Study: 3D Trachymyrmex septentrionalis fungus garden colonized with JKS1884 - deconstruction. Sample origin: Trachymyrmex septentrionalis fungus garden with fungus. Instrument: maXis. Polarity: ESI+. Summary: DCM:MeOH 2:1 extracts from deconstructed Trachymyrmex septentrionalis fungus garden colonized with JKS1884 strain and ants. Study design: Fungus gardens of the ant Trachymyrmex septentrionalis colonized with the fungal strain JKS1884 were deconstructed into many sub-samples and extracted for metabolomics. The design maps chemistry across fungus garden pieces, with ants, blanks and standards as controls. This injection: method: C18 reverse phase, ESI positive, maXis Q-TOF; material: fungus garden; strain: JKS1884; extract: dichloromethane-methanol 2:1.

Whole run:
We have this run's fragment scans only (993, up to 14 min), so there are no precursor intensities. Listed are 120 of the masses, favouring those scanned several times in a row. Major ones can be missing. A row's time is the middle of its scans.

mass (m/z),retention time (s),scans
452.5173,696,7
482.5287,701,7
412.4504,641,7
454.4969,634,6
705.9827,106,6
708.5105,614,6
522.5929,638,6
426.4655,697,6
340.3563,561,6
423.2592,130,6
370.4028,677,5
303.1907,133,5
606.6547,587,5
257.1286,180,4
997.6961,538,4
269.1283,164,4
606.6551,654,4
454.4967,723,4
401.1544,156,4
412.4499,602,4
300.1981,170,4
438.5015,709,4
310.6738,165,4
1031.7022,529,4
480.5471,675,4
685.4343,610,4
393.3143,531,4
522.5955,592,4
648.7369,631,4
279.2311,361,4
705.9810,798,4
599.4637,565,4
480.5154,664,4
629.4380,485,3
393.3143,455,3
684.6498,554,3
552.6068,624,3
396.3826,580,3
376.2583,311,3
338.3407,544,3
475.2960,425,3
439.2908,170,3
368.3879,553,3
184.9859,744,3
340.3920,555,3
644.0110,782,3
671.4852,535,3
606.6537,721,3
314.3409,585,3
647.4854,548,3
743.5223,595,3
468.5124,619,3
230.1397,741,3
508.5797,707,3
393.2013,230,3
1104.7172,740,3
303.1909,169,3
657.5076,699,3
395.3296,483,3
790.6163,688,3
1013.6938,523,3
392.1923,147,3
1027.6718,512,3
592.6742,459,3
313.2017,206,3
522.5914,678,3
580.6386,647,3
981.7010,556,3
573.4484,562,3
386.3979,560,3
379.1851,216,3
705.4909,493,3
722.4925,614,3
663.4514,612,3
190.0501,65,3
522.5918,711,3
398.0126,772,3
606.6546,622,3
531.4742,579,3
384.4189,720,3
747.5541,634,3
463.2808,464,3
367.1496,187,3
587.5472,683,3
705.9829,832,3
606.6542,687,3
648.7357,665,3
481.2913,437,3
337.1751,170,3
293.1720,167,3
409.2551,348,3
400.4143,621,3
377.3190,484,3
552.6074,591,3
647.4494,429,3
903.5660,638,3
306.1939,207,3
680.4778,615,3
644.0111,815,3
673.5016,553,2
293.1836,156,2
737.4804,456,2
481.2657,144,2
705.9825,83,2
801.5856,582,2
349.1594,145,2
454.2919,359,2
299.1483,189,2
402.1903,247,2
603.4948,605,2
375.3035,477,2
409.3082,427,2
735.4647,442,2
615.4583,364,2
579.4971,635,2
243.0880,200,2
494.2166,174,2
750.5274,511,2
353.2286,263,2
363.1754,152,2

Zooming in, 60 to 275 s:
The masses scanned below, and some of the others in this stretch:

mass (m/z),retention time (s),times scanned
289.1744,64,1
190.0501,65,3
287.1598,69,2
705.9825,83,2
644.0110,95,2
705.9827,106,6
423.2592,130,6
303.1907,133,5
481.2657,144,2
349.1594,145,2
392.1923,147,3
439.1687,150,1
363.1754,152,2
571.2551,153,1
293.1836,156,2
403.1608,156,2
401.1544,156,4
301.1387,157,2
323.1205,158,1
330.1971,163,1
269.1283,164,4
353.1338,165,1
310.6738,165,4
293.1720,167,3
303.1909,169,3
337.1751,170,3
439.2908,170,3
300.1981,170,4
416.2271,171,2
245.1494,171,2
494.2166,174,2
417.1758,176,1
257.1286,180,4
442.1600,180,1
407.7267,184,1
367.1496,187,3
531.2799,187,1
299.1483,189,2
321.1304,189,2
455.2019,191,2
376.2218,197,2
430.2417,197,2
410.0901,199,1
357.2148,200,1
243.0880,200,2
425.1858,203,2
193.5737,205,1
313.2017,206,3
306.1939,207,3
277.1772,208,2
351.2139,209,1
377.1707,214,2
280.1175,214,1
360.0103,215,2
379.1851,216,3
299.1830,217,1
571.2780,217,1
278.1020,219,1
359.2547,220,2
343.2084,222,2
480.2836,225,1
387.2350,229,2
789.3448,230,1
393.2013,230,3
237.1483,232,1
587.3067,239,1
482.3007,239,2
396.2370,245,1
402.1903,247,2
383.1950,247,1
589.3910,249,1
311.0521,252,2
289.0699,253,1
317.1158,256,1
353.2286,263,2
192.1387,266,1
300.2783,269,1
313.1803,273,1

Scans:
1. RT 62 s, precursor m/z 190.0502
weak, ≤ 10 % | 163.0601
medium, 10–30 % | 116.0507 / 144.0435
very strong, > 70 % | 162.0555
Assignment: Mass differences fit CO to 162.0555, C2H2O3 to 116.0507. Candidate ion formulas, none certain: C10H8NO3+, score 0.91. The first would be C10H7NO3 as [M+H]+. Under C10H8NO3+: assigned ions: 162.0555 C9H8NO2+, 116.0507 C8H6N+. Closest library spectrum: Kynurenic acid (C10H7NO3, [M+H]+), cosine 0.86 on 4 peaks; too weak to name it.

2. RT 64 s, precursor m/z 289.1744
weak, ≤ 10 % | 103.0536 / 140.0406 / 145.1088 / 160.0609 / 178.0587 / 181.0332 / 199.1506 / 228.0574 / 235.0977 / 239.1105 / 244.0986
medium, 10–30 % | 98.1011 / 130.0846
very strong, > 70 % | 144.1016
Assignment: Ion C13H25N2O5+, likely [M+H]+ of C13H24N2O5; structure open. Likely class: Carboxylic acids and derivatives.
Annotated peaks:
103.0536 C8H7+
144.1016 C7H14NO2+

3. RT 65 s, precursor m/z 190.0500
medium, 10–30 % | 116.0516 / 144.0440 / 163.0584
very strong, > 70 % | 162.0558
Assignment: [M+H]+ of C10H7NO3, probably Kynurenic acid, O=C(O)c1cc(=O)c2ccccc2[nH]1. Likely class: Quinolines and derivatives.
Annotated peaks:
144.0440 C9H6NO+
162.0558 C9H8NO2+
Possible structures for C10H7NO3 [M+H]+ (probability):
Kynurenic acid, O=C(O)c1cc(=O)c2ccccc2[nH]1, p=0.80
8-hydroxy-2-quinolinecarboxylic acid, O=C(O)c1ccc2cccc(O)c2n1, p=0.05
none of these, p=0.15

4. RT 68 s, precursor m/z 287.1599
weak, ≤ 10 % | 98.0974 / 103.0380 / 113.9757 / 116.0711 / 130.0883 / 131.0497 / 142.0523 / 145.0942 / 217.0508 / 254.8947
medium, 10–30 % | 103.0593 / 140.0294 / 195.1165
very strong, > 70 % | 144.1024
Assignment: Ion C13H23N2O5+, likely [M+H]+ of C13H22N2O5; structure open.
Annotated peaks:
98.0974 C6H12N+
116.0711 C5H10NO2+
131.0497 C9H7O+
144.1024 C7H14NO2+

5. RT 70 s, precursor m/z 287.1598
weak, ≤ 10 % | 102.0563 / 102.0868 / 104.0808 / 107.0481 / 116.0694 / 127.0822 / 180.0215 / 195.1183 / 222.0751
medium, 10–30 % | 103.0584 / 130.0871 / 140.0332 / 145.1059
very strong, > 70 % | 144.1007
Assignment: Ion C13H23N2O5+, likely [M+H]+ of C13H22N2O5; structure open.

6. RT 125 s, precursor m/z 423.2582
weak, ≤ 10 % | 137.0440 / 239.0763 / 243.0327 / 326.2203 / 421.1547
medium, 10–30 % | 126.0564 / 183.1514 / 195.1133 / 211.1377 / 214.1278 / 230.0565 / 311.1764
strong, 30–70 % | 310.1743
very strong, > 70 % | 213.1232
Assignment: Ion C21H35N4O5+, likely [M+H]+ of C21H34N4O5; structure open. Likely class: Polypeptides. This scan alone may not settle the call.
Annotated peaks:
137.0440 C4H9O5+
195.1133 C10H15N2O2+
213.1232 C10H17N2O3+
230.0565 C11H8N3O3+
Possible structures for C21H34N4O5 [M+H]+ (probability):
CC(C)CC(N)C(=O)N1CCCC1C(=O)N1CCCC1C(=O)N1CCCC1C(=O)O (in silico), p=0.11
CCC(C)C(N)C(=O)N1CCCC1C(=O)N1CCCC1C(=O)N1CCCC1C(=O)O (in silico), p=0.08
none of these, p=0.81

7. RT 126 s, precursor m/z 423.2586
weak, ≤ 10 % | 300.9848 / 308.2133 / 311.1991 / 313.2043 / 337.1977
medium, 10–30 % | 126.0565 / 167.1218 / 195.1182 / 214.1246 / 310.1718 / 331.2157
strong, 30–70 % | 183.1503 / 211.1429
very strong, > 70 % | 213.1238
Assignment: Ion C21H35N4O5+, likely [M+H]+ of C21H34N4O5; structure open. Likely class: Polypeptides. This scan alone may not settle the call.
Annotated peaks:
183.1503 C10H19N2O+
195.1182 C15H15+
213.1238 C10H17N2O3+
308.2133 C20H26N3+
331.2157 C20H29NO3+•
Possible structures for C21H34N4O5 [M+H]+ (probability):
CC(C)CC(N)C(=O)N1CCCC1C(=O)N1CCCC1C(=O)N1CCCC1C(=O)O (in silico), p=0.09
CCC(C)C(N)C(=O)N1CCCC1C(=O)N1CCCC1C(=O)N1CCCC1C(=O)O (in silico), p=0.08
none of these, p=0.83

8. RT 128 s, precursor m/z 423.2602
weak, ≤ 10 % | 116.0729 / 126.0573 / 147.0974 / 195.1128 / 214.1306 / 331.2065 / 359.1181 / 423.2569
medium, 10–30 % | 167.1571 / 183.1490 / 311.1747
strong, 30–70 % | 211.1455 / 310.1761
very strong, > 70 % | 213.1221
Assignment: Composition C21H35N4O5+; not identified further. This scan alone may not settle the call.

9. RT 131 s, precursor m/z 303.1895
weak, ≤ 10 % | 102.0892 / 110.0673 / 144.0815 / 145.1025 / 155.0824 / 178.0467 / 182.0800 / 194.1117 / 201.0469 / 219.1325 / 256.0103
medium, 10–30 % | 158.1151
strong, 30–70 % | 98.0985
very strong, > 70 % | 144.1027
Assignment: Ion C14H27N2O5+, likely [M+H]+ of C14H26N2O5; structure open. This scan alone may not settle the call.
Annotated peaks:
144.0815 C10H10N+
144.1027 C7H14NO2+
155.0824 C7H11N2O2+

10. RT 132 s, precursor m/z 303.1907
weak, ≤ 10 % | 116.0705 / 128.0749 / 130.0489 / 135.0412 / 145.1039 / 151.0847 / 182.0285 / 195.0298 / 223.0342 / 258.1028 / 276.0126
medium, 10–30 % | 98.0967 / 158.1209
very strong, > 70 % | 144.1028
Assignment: Ion C14H27N2O5+, likely [M+H]+ of C14H26N2O5; structure open. This scan alone may not settle the call.
Annotated peaks:
98.0967 C6H12N+
116.0705 C5H10NO2+
144.1028 C7H14NO2+

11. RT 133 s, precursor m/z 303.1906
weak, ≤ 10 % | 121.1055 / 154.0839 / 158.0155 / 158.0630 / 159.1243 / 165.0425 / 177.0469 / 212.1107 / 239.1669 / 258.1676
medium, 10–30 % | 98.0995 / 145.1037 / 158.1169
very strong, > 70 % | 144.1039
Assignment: Composition C14H27N2O5+; not identified further. This scan alone may not settle the call. Much of the strong signal is not assigned to this ion.

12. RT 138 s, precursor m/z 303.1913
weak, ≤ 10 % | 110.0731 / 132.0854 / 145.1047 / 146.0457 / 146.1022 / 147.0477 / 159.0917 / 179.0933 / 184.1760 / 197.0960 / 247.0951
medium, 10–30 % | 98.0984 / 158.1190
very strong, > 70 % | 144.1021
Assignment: Ion C14H27N2O5+, likely [M+H]+ of C14H26N2O5; structure open. This scan alone may not settle the call.
Annotated peaks:
144.1021 C7H14NO2+
146.0457 C5H8NO4+
159.0917 C10H11N2+

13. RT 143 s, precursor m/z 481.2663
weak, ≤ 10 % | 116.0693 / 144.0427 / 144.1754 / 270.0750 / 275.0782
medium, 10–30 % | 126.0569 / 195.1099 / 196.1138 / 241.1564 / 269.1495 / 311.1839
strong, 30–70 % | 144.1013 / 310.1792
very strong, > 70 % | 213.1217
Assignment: Ion C23H37N4O7+, likely [M+H]+ of C23H36N4O7; structure open.
Annotated peaks:
144.1013 C7H14NO2+
144.1754 C9H22N+
195.1099 C5H15N4O4+
241.1564 C12H21N2O3+
269.1495 C13H21N2O4+
310.1792 C20H24NO2+

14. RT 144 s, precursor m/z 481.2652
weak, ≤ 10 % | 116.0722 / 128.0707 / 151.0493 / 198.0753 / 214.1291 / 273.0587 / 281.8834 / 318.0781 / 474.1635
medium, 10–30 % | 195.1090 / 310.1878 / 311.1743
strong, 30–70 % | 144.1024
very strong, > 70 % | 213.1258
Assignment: Ion C23H37N4O7+, likely [M+H]+ of C23H36N4O7; structure open. This scan alone may not settle the call.
Annotated peaks:
128.0707 C6H10NO2+
144.1024 C7H14NO2+
195.1090 C5H15N4O4+
213.1258 C13H15N3+•
310.1878 C13H28NO7+
311.1743 C16H25NO5+•

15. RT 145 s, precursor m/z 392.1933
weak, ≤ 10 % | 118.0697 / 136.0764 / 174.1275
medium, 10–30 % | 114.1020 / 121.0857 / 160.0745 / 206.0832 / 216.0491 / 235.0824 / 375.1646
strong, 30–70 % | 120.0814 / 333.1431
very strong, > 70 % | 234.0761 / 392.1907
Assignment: By mass alone: 174.1275 C12H16N+, 136.0764 C8H10NO+, 120.0814 C8H10N+, 114.1020 C5H12N3+. Possible markers: 120.0814 (phenylalanine immonium). Candidate ion formulas, none certain: C18H26N5O5+, score 0.23.

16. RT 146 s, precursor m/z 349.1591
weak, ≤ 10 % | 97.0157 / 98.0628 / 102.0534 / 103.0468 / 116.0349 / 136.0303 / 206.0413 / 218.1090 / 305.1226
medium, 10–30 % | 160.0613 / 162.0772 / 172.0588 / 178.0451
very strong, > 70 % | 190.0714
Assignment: By mass alone: 116.0349 C4H6NO3+.

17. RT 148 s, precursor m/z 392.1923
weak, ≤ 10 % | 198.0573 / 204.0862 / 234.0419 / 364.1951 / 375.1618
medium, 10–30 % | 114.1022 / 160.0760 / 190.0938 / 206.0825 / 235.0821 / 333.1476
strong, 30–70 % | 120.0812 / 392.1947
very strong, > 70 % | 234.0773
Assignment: Ion C18H26N5O5+, likely [M+H]+ of C18H25N5O5; structure open.
Annotated peaks:
114.1022 C5H12N3+
120.0812 C8H10N+
160.0760 C10H10NO+
190.0938 C5H12N5O3+
204.0862 C8H14NO5+
206.0825 C11H12NO3+
234.0773 C12H12NO4+
392.1947 precursor
Possible structures for C18H25N5O5 [M+H]+ (probability):
Estatin A, N=C(N)NCCCCNC(=O)C(Cc1ccccc1)NC(=O)C1OC1C(=O)O, p=0.43
NCCCCN=C(N)NC(=O)C(Cc1ccccc1)NC(=O)C1OC1C(=O)O, p=0.12
none of these, p=0.45

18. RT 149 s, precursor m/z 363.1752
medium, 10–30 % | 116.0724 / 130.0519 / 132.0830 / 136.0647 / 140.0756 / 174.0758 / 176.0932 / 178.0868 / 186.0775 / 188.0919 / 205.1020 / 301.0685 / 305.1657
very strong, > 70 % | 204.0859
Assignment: Tentative composition C15H27N2O8+. This scan alone may not settle the call.
Annotated peaks:
130.0519 C8H6N2+•
174.0758 C7H12NO4+
178.0868 C10H12NO2+
186.0775 C8H12NO4+
188.0919 C8H14NO4+
204.0859 C8H14NO5+

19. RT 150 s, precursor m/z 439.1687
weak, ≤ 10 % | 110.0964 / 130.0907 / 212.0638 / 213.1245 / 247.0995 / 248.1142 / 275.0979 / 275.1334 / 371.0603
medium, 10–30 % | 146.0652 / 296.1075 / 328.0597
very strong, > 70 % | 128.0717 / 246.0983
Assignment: By mass alone: 128.0717 C6H10NO2+, 110.0964 C7H12N+.

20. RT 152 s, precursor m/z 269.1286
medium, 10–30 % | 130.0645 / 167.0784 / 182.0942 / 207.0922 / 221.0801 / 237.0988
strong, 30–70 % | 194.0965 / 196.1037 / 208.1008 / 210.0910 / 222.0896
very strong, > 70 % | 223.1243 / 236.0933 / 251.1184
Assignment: Composition C16H17N2O2+; not identified further. This scan alone may not settle the call.

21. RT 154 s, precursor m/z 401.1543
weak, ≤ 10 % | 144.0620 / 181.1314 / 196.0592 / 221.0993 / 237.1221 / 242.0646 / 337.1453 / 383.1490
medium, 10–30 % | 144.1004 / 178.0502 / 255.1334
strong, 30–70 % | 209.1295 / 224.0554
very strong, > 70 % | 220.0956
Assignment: Tentative composition C17H25N2O9+.
Annotated peaks:
178.0502 C9H8NO3+
209.1295 C11H17N2O2+
224.0554 C10H10NO5+
255.1334 C12H19N2O4+

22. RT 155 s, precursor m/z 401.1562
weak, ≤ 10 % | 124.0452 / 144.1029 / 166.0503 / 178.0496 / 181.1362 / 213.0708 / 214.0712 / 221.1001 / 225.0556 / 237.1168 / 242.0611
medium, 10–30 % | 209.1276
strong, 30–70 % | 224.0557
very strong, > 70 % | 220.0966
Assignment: Tentative composition C17H25N2O9+.
Annotated peaks:
144.1029 C7H14NO2+
166.0503 C8H8NO3+
178.0496 C9H8NO3+
214.0712 C9H12NO5+
220.0966 C12H14NO3+
224.0557 C10H10NO5+

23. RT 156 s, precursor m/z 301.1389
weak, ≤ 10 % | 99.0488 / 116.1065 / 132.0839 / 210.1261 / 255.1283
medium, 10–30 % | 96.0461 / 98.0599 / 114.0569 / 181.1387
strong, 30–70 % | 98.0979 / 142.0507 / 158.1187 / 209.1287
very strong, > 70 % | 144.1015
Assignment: Tentative composition C13H21N2O6+.
Annotated peaks:
98.0599 C5H8NO+
116.1065 C6H14NO+
142.0507 C6H8NO3+
144.1015 C7H14NO2+
158.1187 C8H16NO2+
209.1287 C11H17N2O2+

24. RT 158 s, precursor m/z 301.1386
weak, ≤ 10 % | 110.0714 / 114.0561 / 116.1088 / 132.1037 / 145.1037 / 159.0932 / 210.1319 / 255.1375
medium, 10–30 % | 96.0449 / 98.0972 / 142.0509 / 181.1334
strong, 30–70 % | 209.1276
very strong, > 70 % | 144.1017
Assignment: Tentative composition C13H21N2O6+.
Annotated peaks:
96.0449 C5H6NO+
98.0972 C6H12N+
114.0561 C5H8NO2+
142.0509 C6H8NO3+
144.1017 C7H14NO2+
181.1334 C10H17N2O+

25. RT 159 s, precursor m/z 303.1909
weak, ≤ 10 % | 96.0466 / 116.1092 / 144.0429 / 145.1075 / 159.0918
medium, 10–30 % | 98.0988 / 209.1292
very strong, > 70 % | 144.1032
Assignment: Ion C14H27N2O5+, likely [M+H]+ of C14H26N2O5; structure open. This scan alone may not settle the call.
Annotated peaks:
144.1032 C7H14NO2+
159.0918 C10H11N2+
209.1292 C11H17N2O2+

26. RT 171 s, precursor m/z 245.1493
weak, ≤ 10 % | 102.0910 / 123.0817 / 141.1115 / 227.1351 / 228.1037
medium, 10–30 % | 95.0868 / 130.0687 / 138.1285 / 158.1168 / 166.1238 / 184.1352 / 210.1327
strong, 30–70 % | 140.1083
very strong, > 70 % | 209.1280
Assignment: Composition C11H21N2O4+; not identified further.

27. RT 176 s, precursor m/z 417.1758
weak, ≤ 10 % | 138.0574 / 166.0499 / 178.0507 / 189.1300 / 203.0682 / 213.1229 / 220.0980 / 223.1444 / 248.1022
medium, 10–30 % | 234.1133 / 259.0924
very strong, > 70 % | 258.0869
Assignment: Tentative composition C20H25N4O6+.
Annotated peaks:
166.0499 C8H8NO3+
178.0507 C9H8NO3+
220.0980 C12H14NO3+
234.1133 C13H16NO3+
248.1022 C12H14N3O3+
258.0869 C13H12N3O3+

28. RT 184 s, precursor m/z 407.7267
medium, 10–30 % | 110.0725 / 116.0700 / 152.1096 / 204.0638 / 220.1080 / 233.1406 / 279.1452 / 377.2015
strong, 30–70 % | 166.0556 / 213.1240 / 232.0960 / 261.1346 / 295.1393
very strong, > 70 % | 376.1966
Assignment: By mass alone: 116.0700 C5H10NO2+.

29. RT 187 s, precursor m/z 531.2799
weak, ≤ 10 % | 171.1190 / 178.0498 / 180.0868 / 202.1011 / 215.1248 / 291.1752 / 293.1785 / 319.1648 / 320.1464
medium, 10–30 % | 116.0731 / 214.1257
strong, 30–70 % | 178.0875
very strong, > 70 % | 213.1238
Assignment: Ion C27H39N4O7+, likely [M+H]+ of C27H38N4O7; structure open.
Annotated peaks:
178.0498 C9H8NO3+
178.0875 C10H12NO2+
213.1238 C10H17N2O3+
291.1752 C21H23O+

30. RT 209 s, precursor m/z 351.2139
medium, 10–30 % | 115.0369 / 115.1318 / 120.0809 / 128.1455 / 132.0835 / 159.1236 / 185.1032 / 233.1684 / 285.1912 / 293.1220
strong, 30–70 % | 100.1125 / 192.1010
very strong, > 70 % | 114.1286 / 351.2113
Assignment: By mass alone: 159.1236 C6H15N4O+, 120.0809 C8H10N+, 114.1286 C7H16N+, 100.1125 C6H14N+. Possible markers: 120.0809 (phenylalanine immonium).

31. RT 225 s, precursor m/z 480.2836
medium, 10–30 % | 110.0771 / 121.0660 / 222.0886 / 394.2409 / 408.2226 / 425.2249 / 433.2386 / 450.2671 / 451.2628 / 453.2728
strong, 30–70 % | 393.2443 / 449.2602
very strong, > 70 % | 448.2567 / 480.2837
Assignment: Mass differences fit HCN to 453.2728.

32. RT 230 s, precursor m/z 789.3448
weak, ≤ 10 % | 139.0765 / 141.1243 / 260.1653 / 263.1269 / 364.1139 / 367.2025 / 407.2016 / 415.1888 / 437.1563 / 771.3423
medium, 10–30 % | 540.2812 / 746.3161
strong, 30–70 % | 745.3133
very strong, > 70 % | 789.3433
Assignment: By mass alone: 139.0765 C8H11O2+.

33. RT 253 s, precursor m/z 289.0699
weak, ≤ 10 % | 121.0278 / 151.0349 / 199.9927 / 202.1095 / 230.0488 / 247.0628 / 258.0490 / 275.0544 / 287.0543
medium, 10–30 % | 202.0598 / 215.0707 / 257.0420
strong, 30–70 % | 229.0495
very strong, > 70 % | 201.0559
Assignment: Tentative composition C15H13O6+. This scan alone may not settle the call.
Annotated peaks:
121.0278 C7H5O2+
201.0559 C12H9O3+
215.0707 C13H11O3+
229.0495 C13H9O4+
275.0544 C14H11O6+

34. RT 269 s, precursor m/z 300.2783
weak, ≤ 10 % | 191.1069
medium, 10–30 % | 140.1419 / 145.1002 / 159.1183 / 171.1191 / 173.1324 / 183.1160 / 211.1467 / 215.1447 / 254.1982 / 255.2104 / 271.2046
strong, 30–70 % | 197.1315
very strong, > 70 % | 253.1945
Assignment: No annotation.

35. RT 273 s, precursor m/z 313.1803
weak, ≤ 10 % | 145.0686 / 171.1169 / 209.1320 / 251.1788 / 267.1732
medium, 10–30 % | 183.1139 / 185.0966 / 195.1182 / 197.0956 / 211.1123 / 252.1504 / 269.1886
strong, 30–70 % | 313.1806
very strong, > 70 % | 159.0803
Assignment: Tentative composition C20H25O3+. This scan alone may not settle the call.
Annotated peaks:
159.0803 C11H11O+
171.1169 C13H15+
185.0966 C13H13O+
195.1182 C15H15+
197.0956 C14H13O+
209.1320 C16H17+
211.1123 C15H15O+
251.1788 C19H23+
252.1504 C18H20O+•
313.1806 precursor
Possible structures for C20H24O3 [M+H]+ (probability):
trenbolone acetate, CC(=O)OC1CCC2C3CCC4=CC(=O)CCC4=C3C=CC12C, p=0.17
CC12CCC3c4ccc(O)cc4CCC3C1C=CC21OCCO1, p=0.03
none of these, p=0.80

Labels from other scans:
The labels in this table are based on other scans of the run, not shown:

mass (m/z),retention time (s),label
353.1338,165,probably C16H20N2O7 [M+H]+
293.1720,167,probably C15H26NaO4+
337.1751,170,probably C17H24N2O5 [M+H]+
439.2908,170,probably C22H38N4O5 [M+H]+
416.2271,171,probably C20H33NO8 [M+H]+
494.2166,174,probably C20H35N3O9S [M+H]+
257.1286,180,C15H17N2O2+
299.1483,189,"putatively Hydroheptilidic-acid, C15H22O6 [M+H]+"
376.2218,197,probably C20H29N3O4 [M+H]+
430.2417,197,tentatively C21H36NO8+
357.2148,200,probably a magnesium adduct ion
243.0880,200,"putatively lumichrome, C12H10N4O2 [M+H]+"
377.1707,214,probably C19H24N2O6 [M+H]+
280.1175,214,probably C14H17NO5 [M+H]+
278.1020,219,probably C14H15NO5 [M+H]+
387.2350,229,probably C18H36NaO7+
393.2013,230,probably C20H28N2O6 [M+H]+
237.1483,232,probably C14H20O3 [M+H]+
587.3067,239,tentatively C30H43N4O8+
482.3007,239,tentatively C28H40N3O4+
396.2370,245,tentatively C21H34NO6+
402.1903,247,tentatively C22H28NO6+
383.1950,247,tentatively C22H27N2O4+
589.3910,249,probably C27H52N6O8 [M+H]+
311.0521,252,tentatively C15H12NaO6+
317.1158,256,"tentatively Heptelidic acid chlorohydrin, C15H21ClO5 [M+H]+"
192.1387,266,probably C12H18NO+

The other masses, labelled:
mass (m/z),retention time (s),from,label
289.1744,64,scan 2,probably C13H24N2O5 [M+H]+
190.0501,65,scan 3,"likely Kynurenic acid, C10H7NO3 [M+H]+"
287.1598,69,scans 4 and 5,probably C13H22N2O5 [M+H]+
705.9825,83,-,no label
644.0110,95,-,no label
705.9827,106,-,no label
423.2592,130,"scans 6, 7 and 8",probably C21H34N4O5 [M+H]+
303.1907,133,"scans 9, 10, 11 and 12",probably C14H26N2O5 [M+H]+
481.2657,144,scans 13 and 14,probably C23H36N4O7 [M+H]+
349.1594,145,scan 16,no label
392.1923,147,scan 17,probably C18H25N5O5 [M+H]+
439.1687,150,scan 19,no label
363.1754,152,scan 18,tentatively C15H27N2O8+
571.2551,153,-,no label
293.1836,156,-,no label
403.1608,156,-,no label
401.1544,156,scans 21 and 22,tentatively C17H25N2O9+
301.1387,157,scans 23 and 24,tentatively C13H21N2O6+
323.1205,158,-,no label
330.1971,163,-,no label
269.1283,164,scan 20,probably C16H17N2O2+
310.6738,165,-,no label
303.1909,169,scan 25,probably C14H26N2O5 [M+H]+
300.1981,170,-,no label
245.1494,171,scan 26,probably C11H21N2O4+
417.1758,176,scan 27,tentatively C20H25N4O6+
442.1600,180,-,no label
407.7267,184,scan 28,no label
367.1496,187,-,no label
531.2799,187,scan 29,probably C27H38N4O7 [M+H]+
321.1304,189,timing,probably [M+Na]+ of the molecule that gives 299.1483 (putatively Hydroheptilidic-acid)
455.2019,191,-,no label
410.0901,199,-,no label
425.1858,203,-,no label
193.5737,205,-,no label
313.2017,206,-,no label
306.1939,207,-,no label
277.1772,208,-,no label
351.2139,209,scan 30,no label
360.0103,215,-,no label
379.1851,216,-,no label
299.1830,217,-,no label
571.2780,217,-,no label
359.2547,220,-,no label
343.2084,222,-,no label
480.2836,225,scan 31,no label
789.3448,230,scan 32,no label
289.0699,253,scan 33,tentatively C15H13O6+
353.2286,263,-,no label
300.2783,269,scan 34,no label
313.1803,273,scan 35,tentatively C20H25O3+

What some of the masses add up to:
- At 189 s, 2 masses probably come from one molecule, putatively Hydroheptilidic-acid (C15H22O6): 299.1483 [M+H]+ and 321.1304 [M+Na]+.